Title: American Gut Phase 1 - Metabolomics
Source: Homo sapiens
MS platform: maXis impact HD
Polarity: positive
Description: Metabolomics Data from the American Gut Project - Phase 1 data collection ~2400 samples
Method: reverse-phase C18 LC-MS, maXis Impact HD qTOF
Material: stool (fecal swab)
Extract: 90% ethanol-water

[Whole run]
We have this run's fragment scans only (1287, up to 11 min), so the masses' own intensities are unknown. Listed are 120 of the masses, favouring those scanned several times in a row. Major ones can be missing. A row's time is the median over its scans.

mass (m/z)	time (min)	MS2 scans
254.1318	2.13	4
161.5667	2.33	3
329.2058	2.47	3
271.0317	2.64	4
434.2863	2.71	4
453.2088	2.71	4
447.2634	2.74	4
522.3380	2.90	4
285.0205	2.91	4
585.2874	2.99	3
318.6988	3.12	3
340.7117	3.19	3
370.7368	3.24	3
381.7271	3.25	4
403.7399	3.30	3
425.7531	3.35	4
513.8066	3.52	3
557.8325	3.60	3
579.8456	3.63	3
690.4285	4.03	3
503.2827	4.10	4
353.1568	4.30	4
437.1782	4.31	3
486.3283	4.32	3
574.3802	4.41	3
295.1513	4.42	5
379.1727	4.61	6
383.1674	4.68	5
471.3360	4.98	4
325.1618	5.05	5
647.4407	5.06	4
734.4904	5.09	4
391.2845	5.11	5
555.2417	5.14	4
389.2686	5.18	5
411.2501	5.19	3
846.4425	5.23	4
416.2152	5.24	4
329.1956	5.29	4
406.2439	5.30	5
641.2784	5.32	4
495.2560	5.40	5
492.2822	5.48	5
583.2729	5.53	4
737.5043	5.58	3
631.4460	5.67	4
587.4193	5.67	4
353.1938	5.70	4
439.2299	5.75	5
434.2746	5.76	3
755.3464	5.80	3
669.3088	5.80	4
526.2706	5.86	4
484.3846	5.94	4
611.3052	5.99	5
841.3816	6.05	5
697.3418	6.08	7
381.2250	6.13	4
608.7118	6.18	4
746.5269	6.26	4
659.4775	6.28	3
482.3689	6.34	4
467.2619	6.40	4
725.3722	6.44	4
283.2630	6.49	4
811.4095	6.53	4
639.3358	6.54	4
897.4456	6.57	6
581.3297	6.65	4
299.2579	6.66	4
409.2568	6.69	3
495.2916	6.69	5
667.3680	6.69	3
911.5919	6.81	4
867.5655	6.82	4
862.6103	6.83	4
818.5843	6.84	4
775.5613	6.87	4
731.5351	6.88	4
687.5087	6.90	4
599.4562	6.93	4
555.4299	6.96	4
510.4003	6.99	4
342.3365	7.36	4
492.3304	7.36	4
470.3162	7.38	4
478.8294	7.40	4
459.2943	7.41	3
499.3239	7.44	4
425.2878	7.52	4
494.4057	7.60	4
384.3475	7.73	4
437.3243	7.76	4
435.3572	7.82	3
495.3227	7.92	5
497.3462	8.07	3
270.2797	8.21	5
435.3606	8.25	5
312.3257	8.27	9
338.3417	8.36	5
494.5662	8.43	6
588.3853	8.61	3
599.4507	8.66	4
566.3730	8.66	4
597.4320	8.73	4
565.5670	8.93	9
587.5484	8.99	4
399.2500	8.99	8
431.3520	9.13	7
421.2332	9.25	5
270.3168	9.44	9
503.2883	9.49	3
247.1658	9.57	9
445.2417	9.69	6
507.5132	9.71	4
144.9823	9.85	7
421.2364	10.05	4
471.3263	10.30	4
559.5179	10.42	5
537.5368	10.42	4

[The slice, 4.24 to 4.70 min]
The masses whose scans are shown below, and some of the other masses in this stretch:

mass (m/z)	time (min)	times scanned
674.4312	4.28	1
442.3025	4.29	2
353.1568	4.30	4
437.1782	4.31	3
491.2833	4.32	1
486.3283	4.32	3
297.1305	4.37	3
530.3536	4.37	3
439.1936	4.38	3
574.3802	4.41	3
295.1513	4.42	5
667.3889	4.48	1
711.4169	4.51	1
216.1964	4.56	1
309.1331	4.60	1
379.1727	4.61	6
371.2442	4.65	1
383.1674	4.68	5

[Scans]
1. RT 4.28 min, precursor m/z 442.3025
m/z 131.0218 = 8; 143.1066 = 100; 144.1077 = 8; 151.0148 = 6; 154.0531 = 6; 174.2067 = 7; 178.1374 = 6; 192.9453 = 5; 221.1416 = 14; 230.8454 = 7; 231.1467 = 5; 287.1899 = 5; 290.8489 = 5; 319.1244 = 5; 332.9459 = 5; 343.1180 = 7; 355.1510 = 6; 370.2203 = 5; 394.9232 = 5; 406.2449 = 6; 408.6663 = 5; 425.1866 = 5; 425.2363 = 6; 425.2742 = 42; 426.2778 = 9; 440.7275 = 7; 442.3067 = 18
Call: Tentatively CCCCCC(=O)OCCOCCOCCOCCOCCOCCOCCO (C20H40O9, [M+NH4]+). A better scan would help confirm this.
Candidates for C20H40O9 [M+NH4]+, with the chance of each:
  CCCCCC(=O)OCCOCCOCCOCCOCCOCCOCCO 0.64
  something else 0.36
Fragment ions:
  143.1066 C8H15O2+
  221.1416 C13H19NO2+•
  425.2742 C20H41O9+

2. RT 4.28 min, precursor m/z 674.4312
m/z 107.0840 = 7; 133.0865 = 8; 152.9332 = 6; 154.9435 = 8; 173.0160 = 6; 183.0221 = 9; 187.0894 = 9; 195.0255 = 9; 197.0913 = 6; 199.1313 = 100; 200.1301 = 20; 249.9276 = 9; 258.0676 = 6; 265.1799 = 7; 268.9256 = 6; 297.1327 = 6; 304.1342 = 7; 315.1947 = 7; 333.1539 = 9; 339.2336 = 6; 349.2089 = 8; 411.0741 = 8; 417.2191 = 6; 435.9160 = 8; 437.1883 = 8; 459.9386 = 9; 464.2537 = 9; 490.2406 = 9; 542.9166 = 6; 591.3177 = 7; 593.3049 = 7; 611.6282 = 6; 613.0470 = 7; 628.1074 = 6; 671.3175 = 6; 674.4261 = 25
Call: C31H64NO14+; most likely C31H60O14 as [M+NH4]+. No structure assigned. A better scan would help confirm this.
Fragment ions:
  133.0865 C6H13O3+
  199.1313 C11H19O3+
  265.1799 C16H25O3+
  297.1327 C15H21O6+
  304.1342 C20H18NO2+
  315.1947 C20H27O3+
  333.1539 C15H25O8+
  437.1883 C15H33O14+
  674.4261 C31H64NO14+ precursor

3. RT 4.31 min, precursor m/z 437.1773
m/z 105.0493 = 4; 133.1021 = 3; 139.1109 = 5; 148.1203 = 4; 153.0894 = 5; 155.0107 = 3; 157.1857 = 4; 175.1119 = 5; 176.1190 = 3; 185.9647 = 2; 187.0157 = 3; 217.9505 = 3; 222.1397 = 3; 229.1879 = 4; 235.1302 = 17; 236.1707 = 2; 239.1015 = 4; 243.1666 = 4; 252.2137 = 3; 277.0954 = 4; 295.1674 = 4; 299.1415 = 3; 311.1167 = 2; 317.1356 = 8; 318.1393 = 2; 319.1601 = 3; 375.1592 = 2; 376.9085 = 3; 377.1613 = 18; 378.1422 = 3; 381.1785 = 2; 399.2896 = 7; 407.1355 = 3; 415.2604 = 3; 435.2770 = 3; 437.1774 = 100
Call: Tentative composition C20H30NaO9+.

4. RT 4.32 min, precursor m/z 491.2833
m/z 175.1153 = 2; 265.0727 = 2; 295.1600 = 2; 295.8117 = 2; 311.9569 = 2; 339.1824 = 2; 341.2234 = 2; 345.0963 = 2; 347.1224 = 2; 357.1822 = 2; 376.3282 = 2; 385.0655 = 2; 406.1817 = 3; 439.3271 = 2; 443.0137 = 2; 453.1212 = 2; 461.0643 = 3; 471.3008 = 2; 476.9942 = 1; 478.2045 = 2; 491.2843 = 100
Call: Tentative composition C22H44NaO10+. Another ion of the same compound would help confirm this.

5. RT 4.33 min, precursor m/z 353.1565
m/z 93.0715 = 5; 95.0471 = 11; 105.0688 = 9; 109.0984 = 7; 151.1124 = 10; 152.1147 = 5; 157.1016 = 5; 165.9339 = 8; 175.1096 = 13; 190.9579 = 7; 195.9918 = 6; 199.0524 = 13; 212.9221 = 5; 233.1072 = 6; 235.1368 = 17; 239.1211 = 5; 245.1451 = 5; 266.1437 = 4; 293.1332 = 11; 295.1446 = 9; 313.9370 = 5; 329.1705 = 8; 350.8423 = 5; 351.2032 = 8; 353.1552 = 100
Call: Tentative composition C16H26NaO7+.

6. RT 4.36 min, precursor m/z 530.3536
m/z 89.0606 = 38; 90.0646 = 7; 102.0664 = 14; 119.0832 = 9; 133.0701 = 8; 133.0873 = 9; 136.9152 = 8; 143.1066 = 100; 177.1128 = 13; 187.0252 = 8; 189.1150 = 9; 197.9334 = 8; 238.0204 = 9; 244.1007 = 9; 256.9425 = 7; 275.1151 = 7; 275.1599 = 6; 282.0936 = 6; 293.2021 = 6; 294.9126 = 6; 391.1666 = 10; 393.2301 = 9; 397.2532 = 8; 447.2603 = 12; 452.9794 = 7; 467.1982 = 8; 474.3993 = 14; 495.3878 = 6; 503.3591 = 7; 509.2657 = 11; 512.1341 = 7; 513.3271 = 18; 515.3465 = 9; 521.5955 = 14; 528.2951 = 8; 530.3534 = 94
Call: Tentative composition C24H52NO11+.
Fragment ions:
  143.1066 C8H15O2+
  177.1128 C8H17O4+
  244.1007 C7H18NO8+
  513.3271 C24H49O11+
  530.3534 C24H52NO11+ precursor

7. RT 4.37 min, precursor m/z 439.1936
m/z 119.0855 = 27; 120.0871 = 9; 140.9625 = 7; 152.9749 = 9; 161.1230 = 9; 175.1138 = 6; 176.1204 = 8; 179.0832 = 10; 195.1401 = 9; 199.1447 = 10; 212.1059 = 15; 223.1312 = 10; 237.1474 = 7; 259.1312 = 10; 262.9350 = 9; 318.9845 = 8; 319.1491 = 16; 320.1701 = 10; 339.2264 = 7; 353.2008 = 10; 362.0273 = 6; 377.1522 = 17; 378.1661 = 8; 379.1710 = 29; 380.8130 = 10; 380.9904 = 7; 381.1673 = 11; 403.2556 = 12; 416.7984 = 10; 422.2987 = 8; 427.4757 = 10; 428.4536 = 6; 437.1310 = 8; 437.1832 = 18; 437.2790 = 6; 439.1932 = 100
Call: Tentative composition C20H32NaO9+. A better scan would help confirm this.

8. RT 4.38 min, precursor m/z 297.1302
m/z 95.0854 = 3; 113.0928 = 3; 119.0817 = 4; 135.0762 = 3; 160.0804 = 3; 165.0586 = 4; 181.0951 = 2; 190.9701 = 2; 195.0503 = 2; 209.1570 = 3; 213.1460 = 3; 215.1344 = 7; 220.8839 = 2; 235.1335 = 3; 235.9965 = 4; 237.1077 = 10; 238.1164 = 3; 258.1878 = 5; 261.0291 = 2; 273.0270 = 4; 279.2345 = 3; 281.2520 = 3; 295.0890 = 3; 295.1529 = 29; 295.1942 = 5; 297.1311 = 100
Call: Tentative composition C13H22NaO6+. A better scan would help confirm this.

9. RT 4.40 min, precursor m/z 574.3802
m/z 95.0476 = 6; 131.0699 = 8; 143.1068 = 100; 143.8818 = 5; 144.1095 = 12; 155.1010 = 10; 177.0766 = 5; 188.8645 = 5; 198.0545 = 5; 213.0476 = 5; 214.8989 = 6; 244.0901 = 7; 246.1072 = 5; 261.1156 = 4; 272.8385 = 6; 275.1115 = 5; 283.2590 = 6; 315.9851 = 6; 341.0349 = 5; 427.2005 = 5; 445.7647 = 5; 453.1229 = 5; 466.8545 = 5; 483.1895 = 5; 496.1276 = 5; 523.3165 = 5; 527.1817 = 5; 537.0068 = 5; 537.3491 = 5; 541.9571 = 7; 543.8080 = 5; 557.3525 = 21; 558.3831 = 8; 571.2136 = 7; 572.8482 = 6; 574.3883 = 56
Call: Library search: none. No formula scored well. Losses from the precursor: NH3 to 557.3525. Fragments with one fitting formula: 143.1068 C8H15O2+.

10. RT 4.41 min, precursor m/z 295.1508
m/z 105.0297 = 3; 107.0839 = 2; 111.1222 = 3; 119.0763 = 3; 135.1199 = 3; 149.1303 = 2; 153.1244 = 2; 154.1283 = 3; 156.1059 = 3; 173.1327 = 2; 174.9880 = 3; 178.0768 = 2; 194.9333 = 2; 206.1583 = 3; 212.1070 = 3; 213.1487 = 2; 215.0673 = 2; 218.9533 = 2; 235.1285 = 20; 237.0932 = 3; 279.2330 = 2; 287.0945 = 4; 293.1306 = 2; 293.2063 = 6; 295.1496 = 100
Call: Tentative composition C14H24NaO5+. A better scan would help confirm this.

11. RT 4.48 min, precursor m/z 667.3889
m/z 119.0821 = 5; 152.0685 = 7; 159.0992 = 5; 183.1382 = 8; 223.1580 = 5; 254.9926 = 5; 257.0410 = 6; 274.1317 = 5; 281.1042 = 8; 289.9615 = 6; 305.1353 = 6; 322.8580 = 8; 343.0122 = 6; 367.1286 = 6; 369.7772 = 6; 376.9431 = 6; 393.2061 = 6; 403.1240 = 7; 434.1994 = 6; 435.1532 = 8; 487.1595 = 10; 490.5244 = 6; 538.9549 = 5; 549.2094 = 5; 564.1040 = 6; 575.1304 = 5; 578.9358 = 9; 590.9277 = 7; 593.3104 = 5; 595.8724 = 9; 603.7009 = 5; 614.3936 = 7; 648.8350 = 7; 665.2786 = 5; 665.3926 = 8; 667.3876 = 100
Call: Tentative composition C30H60NaO14+. Another ion of the same compound would help confirm this.

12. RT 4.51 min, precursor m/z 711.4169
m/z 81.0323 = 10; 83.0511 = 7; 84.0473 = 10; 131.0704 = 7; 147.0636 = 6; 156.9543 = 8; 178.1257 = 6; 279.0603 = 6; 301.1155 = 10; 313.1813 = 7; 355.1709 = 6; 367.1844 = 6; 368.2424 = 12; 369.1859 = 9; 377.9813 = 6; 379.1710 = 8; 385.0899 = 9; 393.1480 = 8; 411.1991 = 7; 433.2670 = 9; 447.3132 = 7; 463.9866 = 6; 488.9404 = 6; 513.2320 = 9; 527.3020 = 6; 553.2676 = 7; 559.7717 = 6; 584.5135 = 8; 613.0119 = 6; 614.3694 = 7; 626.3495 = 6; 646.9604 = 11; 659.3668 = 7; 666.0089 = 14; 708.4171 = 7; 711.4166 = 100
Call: Tentative composition C32H64NaO15+. Another ion of the same compound would help confirm this.

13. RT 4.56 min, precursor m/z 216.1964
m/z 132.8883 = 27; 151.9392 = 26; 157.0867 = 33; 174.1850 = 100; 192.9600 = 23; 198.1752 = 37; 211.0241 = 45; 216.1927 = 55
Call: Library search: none. No formula scored well. Losses from the precursor: C2H2O to 174.1850. Fragments with one fitting formula: 174.1850 C10H24NO+.

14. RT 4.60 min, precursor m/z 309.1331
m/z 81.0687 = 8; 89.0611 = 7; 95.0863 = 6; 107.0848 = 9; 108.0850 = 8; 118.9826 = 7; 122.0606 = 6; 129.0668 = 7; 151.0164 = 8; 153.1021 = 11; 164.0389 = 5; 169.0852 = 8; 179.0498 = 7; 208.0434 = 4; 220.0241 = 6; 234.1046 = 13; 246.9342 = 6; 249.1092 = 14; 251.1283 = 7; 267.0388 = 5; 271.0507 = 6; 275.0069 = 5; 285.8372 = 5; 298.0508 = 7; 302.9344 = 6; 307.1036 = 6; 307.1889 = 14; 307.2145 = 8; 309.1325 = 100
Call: Tentative composition C16H21O6+. The call may need more than this one scan.

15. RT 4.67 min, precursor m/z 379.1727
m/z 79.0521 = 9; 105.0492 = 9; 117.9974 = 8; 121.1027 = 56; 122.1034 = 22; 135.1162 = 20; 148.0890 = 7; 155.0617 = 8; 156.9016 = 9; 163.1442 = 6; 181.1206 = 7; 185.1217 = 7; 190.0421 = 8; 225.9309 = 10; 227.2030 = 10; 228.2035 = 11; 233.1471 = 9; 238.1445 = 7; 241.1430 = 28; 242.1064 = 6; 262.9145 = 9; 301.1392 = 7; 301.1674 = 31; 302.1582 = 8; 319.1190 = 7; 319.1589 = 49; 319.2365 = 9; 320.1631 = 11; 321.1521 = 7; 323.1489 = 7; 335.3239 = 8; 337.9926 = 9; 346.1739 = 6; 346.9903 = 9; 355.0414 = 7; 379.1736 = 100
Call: Tentative composition C18H28NaO7+. A better scan would help confirm this.

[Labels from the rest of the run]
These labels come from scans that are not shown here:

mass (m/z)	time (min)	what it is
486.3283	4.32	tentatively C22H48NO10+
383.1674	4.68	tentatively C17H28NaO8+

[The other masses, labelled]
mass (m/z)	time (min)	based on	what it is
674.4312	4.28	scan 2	probably C31H60O14 [M+NH4]+
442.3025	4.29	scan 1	tentatively CCCCCC(=O)OCCOCCOCCOCCOCCOCCOCCO, C20H40O9 [M+NH4]+, usually a lab contaminant
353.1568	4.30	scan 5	tentatively C16H26NaO7+
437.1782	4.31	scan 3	tentatively C20H30NaO9+
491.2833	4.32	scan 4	tentatively C22H44NaO10+
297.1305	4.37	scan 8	tentatively C13H22NaO6+
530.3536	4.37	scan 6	tentatively C24H52NO11+
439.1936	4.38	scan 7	tentatively C20H32NaO9+
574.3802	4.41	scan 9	unknown
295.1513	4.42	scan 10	tentatively C14H24NaO5+
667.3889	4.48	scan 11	tentatively C30H60NaO14+
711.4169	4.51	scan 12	tentatively C32H64NaO15+
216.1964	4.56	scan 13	unknown
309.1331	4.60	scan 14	tentatively C16H21O6+
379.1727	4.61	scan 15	tentatively C18H28NaO7+
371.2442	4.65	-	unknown